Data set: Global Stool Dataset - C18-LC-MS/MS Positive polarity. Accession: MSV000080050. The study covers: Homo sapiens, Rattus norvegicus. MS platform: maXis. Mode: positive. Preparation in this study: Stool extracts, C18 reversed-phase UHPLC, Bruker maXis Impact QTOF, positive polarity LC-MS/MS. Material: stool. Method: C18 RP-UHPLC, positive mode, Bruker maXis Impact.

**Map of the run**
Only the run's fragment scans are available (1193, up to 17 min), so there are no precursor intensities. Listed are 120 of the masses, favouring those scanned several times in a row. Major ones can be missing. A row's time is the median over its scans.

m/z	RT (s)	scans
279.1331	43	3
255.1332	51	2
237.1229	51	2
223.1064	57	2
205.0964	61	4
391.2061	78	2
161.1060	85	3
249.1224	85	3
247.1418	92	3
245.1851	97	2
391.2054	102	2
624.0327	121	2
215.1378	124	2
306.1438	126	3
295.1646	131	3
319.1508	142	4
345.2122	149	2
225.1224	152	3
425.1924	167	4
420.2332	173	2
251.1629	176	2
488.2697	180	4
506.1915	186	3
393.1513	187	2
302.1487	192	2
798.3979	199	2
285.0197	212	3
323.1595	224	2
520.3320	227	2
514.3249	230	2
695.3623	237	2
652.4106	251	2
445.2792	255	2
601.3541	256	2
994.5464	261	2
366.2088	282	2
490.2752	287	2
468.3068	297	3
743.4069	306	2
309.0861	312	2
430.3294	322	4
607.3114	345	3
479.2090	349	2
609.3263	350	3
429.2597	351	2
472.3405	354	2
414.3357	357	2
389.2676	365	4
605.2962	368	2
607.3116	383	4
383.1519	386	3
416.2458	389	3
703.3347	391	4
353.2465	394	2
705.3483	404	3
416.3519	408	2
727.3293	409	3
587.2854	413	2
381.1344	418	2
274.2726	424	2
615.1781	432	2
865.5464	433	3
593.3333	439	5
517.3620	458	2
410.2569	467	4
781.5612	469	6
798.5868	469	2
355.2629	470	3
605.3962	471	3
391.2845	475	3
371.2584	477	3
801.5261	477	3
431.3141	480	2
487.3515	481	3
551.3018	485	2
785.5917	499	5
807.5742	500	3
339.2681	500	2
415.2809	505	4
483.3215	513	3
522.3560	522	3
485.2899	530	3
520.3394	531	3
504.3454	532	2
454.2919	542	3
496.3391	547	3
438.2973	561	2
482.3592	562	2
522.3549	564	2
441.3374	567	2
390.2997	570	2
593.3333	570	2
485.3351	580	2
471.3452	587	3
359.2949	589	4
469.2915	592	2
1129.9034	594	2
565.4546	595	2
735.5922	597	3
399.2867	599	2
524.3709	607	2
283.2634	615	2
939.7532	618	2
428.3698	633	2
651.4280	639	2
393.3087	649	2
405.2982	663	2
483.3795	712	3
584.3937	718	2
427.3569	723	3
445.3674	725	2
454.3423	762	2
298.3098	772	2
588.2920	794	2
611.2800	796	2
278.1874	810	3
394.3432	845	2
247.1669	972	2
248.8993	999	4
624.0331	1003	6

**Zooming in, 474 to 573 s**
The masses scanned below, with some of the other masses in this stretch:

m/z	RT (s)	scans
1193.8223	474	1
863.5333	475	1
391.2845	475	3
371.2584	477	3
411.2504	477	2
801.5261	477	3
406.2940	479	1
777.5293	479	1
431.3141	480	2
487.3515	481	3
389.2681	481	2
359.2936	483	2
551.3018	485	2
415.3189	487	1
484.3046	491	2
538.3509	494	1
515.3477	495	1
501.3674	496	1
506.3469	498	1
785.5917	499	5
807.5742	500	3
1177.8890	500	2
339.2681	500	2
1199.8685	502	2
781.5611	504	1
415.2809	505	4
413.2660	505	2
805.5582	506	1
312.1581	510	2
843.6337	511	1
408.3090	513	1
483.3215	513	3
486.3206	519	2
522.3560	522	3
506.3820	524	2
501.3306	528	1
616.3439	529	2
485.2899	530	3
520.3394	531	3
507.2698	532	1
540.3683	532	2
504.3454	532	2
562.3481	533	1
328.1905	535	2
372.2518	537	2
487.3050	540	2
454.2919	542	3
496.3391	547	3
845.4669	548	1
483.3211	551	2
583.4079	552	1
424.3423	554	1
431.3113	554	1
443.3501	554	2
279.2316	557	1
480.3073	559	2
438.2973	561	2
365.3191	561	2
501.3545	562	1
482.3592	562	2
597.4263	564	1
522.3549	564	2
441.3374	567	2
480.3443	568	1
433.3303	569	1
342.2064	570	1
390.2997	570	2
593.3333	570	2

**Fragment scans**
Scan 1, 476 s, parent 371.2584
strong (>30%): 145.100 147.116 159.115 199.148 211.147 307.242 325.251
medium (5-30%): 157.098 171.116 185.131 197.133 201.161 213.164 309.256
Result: Composition C24H35O3+; not identified further. (p = 1.00).
Peaks:
325.251 = C23H33O+ loss of CH2O2
309.256 = C23H33+ loss of CH2O3
307.242 = C23H31+ loss of CH2O2 + H2O
213.164 = C16H21+ loss of C8H14O3
211.147 = C16H19+ loss of C8H16O3
199.148 = C15H19+ loss of C9H16O3
185.131 = C14H17+ loss of C10H18O3
171.116 = C13H15+
147.116 = C11H15+
145.100 = C11H13+

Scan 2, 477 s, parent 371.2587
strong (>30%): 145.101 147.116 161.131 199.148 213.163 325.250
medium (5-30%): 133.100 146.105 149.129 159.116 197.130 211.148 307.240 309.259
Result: Composition C24H35O3+; not identified further. (p = 1.00).
Peaks:
325.250 = C23H33O+ loss of CH2O2
307.240 = C23H31+ loss of CH2O2 + H2O
213.163 = C16H21+ loss of C8H14O3
211.148 = C16H19+ loss of C8H16O3
199.148 = C15H19+ loss of C9H16O3
197.130 = C15H17+ loss of C9H18O3
161.131 = C12H17+
159.116 = C12H15+
147.116 = C11H15+
145.101 = C11H13+
133.100 = C10H13+

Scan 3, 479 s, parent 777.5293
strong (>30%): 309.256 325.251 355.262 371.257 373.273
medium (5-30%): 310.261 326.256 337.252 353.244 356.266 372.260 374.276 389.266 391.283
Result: Composition C48H73O8+; not identified further. (p = 0.98). Likely class: Steroids and steroid derivatives.
Peaks:
391.283 = C24H39O4+
389.266 = C24H37O4+
373.273 = C24H37O3+
371.257 = C24H35O3+
355.262 = C24H35O2+
353.244 = C24H33O2+
337.252 = C24H33O+
325.251 = C23H33O+
309.256 = C23H33+

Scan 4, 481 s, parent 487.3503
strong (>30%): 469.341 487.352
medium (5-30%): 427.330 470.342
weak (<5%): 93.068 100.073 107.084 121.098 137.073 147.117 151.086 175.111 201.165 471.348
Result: Best ion formula, uncertain: C29H47N2O4+. This scan alone may not settle the call. (p = 0.90).
Peaks:
487.352 = precursor
469.341 = C29H45N2O3+ loss of H2O
427.330 = C27H43N2O2+ loss of C2H4O2
175.111 = C12H15O+
151.086 = C8H11N2O+
147.117 = C11H15+

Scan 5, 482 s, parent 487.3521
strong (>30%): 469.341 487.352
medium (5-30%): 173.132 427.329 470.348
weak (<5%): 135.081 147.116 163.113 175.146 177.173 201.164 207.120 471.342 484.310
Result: Composition C29H47N2O4+; not identified further. (p = 0.92).
Peaks:
487.352 = precursor
470.348 = C29H46N2O3+•
469.341 = C29H45N2O3+ loss of H2O
427.329 = C27H43N2O2+ loss of C2H4O2
201.164 = C15H21+
173.132 = C13H17+
147.116 = C11H15+

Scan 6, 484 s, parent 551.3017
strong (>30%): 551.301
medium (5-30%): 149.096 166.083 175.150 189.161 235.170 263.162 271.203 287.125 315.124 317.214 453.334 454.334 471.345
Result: Losses from the precursor: SO3 to 471.345. No formula scored well. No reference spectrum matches.

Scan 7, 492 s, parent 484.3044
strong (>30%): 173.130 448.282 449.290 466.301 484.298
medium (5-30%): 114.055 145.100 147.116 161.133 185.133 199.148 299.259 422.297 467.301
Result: Best ion formula, uncertain: C29H42NO5+. Possibly formed in the source. (p = 0.67).
Peaks:
484.298 = precursor
467.301 = C29H41NO4+•
449.290 = C29H39NO3+•
448.282 = C29H38NO3+ loss of 2 H2O
299.259 = C21H33N+•
199.148 = C15H19+
185.133 = C14H17+
147.116 = C11H15+
145.100 = C11H13+
114.055 = C5H8NO2+

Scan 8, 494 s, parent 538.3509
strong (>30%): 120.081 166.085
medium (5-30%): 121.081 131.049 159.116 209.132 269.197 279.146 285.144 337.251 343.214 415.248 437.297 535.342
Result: Best ion formula, uncertain: C33H48NO5+. (p = 0.80).
Peaks:
415.248 = C25H35O5+ loss of C8H13N
343.214 = C21H29NO3+•
337.251 = C24H33O+
279.146 = C15H21NO4+•
209.132 = C16H17+
166.085 = C9H12NO2+
159.116 = C12H15+
131.049 = C9H7O+
120.081 = C8H10N+

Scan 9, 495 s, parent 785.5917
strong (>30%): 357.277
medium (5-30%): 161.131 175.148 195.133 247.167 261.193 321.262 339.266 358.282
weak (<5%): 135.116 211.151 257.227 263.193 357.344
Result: Composition C48H81O8+; not identified further. (p = 0.99).
Peaks:
357.277 = C24H37O2+
339.266 = C24H35O+
321.262 = C17H37O5+
247.167 = C16H23O2+
161.131 = C12H17+
135.116 = C10H15+

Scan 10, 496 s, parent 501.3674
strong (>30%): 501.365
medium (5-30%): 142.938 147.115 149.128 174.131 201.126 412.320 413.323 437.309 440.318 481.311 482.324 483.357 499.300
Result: Best ion formula, uncertain: C30H49N2O4+.

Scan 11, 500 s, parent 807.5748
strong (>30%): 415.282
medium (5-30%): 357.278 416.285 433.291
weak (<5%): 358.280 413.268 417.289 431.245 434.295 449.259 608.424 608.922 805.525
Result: Composition C48H80NaO8+; not identified further. (p = 1.00). Likely class: Steroids and steroid derivatives.
Peaks:
357.278 = C24H37O2+

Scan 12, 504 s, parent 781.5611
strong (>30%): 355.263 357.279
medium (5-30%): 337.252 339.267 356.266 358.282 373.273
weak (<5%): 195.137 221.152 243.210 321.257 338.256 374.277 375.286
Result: Composition C48H77O8+; not identified further. (p = 0.98).
Peaks:
373.273 = C24H37O3+
357.279 = C24H37O2+
355.263 = C24H35O2+
339.267 = C24H35O+
337.252 = C24H33O+
Ranked candidates:
7alpha-hydroxy-3-oxo-5beta-cholan-24-oate, CC(CCC(=O)O)C1CCC2C3C(O)CC4CC(=O)CCC4(C)C3CCC12C as [2M+H]+: 10%
CC(CCC(=O)O)C1CCC2C3C(O)CC4CC(OC(=O)CCC(C)C5CCC6C7C(O)CC8CC(O)CCC8(C)C7CC(=O)C56C)CCC4(C)C3CCC12C as [M+H]+: 5%
12alpha-hydroxy-3-oxo-5beta-cholan-24-oate, CC(CCC(=O)O)C1CCC2C3CCC4CC(=O)CCC4(C)C3CC(O)C12C as [2M+H]+: 4%
not listed: 81%

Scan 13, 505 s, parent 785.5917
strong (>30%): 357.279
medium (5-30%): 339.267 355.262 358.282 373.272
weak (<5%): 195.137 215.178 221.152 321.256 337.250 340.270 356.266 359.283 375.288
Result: Composition C48H81O8+; not identified further. (p = 1.00).
Peaks:
373.272 = C24H37O3+
357.279 = C24H37O2+
355.262 = C24H35O2+
339.267 = C24H35O+

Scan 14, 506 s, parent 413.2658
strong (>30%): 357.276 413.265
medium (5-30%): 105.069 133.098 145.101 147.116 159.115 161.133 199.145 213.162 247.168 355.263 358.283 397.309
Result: Composition C24H38NaO4+; not identified further. (p = 1.00).
Peaks:
413.265 = precursor
355.263 = C24H35O2+
247.168 = C16H23O2+ loss of C8H15NaO2
213.162 = C16H21+
159.115 = C12H15+
147.116 = C11H15+
145.101 = C11H13+
105.069 = C8H9+

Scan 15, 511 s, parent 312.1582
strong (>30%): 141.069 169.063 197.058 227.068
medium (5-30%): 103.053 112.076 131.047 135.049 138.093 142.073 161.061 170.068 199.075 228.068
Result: Composition C19H22NO3+; not identified further. (p = 1.00).
Peaks:
227.068 = C14H11O3+ loss of C5H11N
199.075 = C13H11O2+ loss of C6H11NO
197.058 = C13H9O2+ loss of C6H13NO
169.063 = C12H9O+ loss of C7H13NO2
141.069 = C11H9+ loss of C8H13NO3
112.076 = C6H10NO+
103.053 = C8H7+

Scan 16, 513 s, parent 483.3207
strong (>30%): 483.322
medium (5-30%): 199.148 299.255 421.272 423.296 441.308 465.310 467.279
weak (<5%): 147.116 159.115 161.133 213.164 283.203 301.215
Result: Level 4: C29H43N2O4+.
Peaks:
483.322 = precursor
465.310 = C29H41N2O3+ loss of H2O
441.308 = C27H41N2O3+ loss of C2H2O
423.296 = C27H39N2O2+ loss of C2H4O2
421.272 = C28H37O3+ loss of CH6N2O
301.215 = C20H29O2+ loss of C9H14N2O2
299.255 = C18H35O3+ loss of C11H8N2O
283.203 = C20H27O+
199.148 = C15H19+
159.115 = C12H15+
147.116 = C11H15+

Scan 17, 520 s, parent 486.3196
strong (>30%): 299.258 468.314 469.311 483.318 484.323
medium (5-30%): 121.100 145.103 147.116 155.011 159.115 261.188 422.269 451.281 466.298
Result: Best ion formula, uncertain: C29H44NO5+. This scan alone may not settle the call.

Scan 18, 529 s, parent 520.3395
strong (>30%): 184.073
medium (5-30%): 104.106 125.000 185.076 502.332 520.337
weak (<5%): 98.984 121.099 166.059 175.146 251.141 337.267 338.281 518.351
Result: Level 3: LPC 18:2 | C26H50NO7P | [M+H]+. The chain is known only by its carbons and double bonds.
Peaks:
520.337 = precursor
184.073 = C5H15NO4P+
125.000 = C2H6O4P+
104.106 = C5H14NO+

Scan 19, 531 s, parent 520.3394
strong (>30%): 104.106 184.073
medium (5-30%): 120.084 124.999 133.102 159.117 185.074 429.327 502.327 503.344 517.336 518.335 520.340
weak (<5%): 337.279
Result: Level 3: LPC 18:2 | C26H50NO7P | [M+H]+. Double-bond position and branching are not determined.
Peaks:
502.327 = C26H49NO6P+ loss of H2O
184.073 = C5H15NO4P+
124.999 = C2H6O4P+
104.106 = C5H14NO+

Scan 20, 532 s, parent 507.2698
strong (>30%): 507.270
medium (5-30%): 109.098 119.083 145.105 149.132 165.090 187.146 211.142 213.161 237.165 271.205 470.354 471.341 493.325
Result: Best ion formula, uncertain: C29H40NaO6+. This ion alone may not settle the call.

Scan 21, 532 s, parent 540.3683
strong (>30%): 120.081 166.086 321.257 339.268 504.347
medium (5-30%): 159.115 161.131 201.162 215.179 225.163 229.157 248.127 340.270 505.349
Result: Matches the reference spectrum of Phe-DCA. Formula C33H49NO5, ion [M+H]+, structure CC(CCC(=O)NC(Cc1ccccc1)C(=O)O)C1CCC2C3CCC4CC(O)CCC4(C)C3CC(O)C12C. Ambiguous: Phenylalanine conjugated chenodeoxycholic acid (CC(CCC(=O)NC(Cc1ccccc1)C(=O)O)C1CCC2C3C(O)CC4CC(O)CCC4(C)C3CCC12C) fits too.
Peaks:
504.347 = C33H46NO3+ loss of 2 H2O
339.268 = C24H35O+
321.257 = C24H33+
248.127 = C14H18NO3+
229.157 = C16H21O+
225.163 = C17H21+
215.179 = C16H23+
201.162 = C15H21+
166.086 = C9H12NO2+
161.131 = C12H17+
159.115 = C12H15+
120.081 = C8H10N+

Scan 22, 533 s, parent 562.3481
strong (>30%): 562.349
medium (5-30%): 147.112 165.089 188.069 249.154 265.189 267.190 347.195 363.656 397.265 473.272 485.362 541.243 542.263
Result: Appears at about the same time as scan 21, and the two masses fit one molecule, C33H49NO5, as [M+H]+ there and [M+Na]+ here. The ion is then C33H49NNaO5+.

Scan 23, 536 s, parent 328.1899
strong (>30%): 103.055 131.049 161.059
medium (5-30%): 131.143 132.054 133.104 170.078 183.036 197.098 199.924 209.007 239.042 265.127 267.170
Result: Composition C20H26NO3+; not identified further. (p = 0.95).
Peaks:
161.059 = C10H9O2+ loss of C10H17NO
131.049 = C9H7O+ loss of C11H19NO2

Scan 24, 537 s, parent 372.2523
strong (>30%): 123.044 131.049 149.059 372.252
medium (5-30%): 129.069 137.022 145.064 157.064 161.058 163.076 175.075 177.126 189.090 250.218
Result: Composition C23H34NO3+; not identified further. (p = 0.99).
Peaks:
372.252 = precursor
189.090 = C12H13O2+ loss of C11H21NO
177.126 = C12H17O+ loss of C11H17NO2
175.075 = C11H11O2+ loss of C12H23NO
161.058 = C10H9O2+
157.064 = C11H9O+
149.059 = C9H9O2+
145.064 = C10H9O+
137.022 = C7H5O3+
131.049 = C9H7O+
129.069 = C10H9+
123.044 = C7H7O2+

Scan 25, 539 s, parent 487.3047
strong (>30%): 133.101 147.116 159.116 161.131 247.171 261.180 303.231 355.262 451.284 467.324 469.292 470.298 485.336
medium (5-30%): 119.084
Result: Composition C29H43O6+; not identified further. (p = 0.93).
Peaks:
469.292 = C29H41O5+ loss of H2O
451.284 = C29H39O4+ loss of 2 H2O
355.262 = C24H35O2+ loss of C5H8O4
303.231 = C20H31O2+ loss of C9H12O4
159.116 = C12H15+
147.116 = C11H15+
133.101 = C10H13+
119.084 = C9H11+

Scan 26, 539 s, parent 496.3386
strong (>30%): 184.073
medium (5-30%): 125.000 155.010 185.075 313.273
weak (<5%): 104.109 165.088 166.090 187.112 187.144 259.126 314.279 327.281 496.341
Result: Composition C24H51NO7P+; not identified further. (p = 0.99).
Peaks:
496.341 = precursor
313.273 = C19H37O3+ loss of C5H14NO4P
184.073 = C5H15NO4P+
155.010 = C3H8O5P+
125.000 = C2H6O4P+

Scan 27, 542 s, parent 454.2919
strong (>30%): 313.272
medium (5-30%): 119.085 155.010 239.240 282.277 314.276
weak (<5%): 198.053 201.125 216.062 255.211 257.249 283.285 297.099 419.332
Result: [M+H]+ of LPE 16:0, C21H44NO7P (rule-based lipid annotation).
Peaks:
313.272 = C19H37O3+ loss of C2H8NO4P
282.277 = C18H36NO+ loss of C3H9O6P
155.010 = C3H8O5P+
119.085 = C9H11+

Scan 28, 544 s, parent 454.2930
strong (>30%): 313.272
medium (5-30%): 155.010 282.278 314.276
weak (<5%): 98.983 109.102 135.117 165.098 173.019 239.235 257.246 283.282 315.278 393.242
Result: Fragments are those of a lysophosphatidylethanolamine. Mass fits LPE 16:0, C21H44NO7P, as [M+H]+.
Peaks:
313.272 = C19H37O3+ loss of C2H8NO4P
282.278 = C18H36NO+ loss of C3H9O6P
173.019 = C3H10O6P+
155.010 = C3H8O5P+

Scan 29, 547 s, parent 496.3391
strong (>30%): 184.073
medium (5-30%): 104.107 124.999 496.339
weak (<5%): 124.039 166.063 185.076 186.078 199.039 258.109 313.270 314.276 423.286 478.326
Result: LPC 16:0, C24H50NO7P, [M+H]+; lysophosphatidylcholine by its class-specific fragments.
Peaks:
496.339 = precursor
478.326 = C24H49NO6P+ loss of H2O
184.073 = C5H15NO4P+
124.999 = C2H6O4P+
104.107 = C5H14NO+

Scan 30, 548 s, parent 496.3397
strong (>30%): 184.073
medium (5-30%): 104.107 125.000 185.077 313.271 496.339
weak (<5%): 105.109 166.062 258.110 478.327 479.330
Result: LPC 16:0, C24H50NO7P, [M+H]+; lysophosphatidylcholine by its class-specific fragments.
Peaks:
496.339 = precursor
478.327 = C24H49NO6P+ loss of H2O
313.271 = C19H37O3+ loss of C5H14NO4P
184.073 = C5H15NO4P+
125.000 = C2H6O4P+
104.107 = C5H14NO+

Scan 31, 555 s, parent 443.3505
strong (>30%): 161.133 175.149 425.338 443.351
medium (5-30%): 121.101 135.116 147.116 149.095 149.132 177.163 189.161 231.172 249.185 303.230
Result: Composition C29H47O3+; not identified further. (p = 0.98).
Peaks:
443.351 = precursor
425.338 = C29H45O2+ loss of H2O
303.230 = C20H31O2+ loss of C9H16O
249.185 = C16H25O2+ loss of C13H22O
231.172 = C16H23O+
177.163 = C13H21+
149.132 = C11H17+
149.095 = C10H13O+
147.116 = C11H15+
135.116 = C10H15+
121.101 = C9H13+

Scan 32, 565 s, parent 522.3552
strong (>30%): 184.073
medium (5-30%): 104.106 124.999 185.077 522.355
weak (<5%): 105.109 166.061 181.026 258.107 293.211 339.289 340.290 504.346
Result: LPC 18:1, C26H52NO7P, [M+H]+; lysophosphatidylcholine by its class-specific fragments.
Peaks:
522.355 = precursor
184.073 = C5H15NO4P+
124.999 = C2H6O4P+
104.106 = C5H14NO+

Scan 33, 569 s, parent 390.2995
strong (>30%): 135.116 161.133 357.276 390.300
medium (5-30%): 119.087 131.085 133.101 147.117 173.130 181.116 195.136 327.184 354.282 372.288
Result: Composition C24H40NO3+; not identified further.

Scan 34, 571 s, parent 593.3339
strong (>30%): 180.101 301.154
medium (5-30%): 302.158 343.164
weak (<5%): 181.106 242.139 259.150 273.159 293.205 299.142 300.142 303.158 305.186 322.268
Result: Likely formula C33H44N4O6 ([M+H]+, ion C33H45N4O6+). (p = 0.98).
Peaks:
343.164 = C19H23N2O4+
301.154 = C17H21N2O3+
300.142 = C14H22NO6+
293.205 = C13H29N2O5+
180.101 = C10H14NO2+
Ranked candidates for C33H44N4O6 [M+H]+:
Urobilinogen, CCC1=C(C)C(Cc2[nH]c(Cc3[nH]c(CC4NC(=O)C(C)=C4CC)c(C)c3CCC(=O)O)c(CCC(=O)O)c2C)NC1=O: 45%
not listed: 55%

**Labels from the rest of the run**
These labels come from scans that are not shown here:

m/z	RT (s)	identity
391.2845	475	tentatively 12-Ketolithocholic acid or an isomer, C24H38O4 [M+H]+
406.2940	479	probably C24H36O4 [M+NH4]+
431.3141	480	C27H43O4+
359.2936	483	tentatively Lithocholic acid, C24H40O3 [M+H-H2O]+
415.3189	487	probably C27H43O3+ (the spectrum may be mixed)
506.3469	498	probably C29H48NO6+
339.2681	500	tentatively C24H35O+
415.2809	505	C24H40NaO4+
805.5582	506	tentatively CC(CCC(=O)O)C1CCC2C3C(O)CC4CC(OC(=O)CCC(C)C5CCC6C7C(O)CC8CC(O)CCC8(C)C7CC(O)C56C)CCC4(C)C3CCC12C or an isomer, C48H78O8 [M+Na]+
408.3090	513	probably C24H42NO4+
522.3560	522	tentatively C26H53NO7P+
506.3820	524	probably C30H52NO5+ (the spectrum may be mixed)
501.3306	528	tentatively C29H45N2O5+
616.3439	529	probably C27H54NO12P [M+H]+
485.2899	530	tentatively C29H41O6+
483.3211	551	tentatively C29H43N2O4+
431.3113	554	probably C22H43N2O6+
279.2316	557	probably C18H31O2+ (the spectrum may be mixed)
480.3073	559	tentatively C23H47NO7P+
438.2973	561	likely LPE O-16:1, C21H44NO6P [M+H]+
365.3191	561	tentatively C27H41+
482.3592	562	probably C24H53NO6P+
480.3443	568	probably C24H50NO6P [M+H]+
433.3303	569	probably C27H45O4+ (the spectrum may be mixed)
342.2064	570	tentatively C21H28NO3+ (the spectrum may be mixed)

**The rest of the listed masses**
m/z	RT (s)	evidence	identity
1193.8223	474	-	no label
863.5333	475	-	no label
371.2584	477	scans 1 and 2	C24H35O3+
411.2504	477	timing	probably [M+Na]+ of the molecule that gives 406.2940 (C24H36O4)
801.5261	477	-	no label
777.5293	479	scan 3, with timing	probably [2M+H]+ of the molecule that gives 406.2940 (C24H36O4)
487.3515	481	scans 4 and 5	tentatively C29H47N2O4+
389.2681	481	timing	probably [M+H]+ of the molecule that gives 406.2940 (C24H36O4)
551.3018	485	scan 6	no label
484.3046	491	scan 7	tentatively C29H42NO5+
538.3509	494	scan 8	tentatively C33H48NO5+
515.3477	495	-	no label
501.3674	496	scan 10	tentatively C30H49N2O4+
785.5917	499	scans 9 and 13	C48H81O8+
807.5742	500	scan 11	C48H80NaO8+
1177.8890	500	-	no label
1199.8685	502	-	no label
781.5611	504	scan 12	C48H77O8+
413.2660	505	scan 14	C24H38NaO4+
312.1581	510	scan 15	C19H22NO3+
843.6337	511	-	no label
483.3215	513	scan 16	C29H43N2O4+
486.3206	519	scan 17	tentatively C29H44NO5+
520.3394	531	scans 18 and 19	LPC 18:2, C26H50NO7P [M+H]+
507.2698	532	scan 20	tentatively C29H40NaO6+
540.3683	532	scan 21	putatively Phe-DCA or an isomer, C33H49NO5 [M+H]+
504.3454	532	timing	probably [M+H-2H2O]+ of the molecule that gives 540.3683 (putatively Phe-DCA or an isomer)
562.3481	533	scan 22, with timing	probably [M+Na]+ of the molecule that gives 540.3683 (putatively Phe-DCA or an isomer)
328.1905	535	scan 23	C20H26NO3+
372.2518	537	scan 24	C23H34NO3+
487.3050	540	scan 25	C29H43O6+
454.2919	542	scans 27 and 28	LPE 16:0, C21H44NO7P [M+H]+
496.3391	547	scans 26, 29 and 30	LPC 16:0, C24H50NO7P [M+H]+
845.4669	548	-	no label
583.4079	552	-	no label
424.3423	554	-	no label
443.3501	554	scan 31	C29H47O3+
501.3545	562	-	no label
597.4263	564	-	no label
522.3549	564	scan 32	LPC 18:1, C26H52NO7P [M+H]+
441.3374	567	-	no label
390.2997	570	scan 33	probably C24H40NO3+
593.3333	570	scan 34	probably C33H44N4O6 [M+H]+

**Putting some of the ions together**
- At 479 s, 4 masses probably come from one molecule, C24H36O4: 406.2940 [M+NH4]+, 389.2681 [M+H]+, 411.2504 [M+Na]+ and 777.5293 [2M+H]+.
- At 532 s, 3 masses probably come from one molecule, putatively Phe-DCA or an isomer (C33H49NO5): 540.3683 [M+H]+, 562.3481 [M+Na]+ and 504.3454 [M+H-2H2O]+.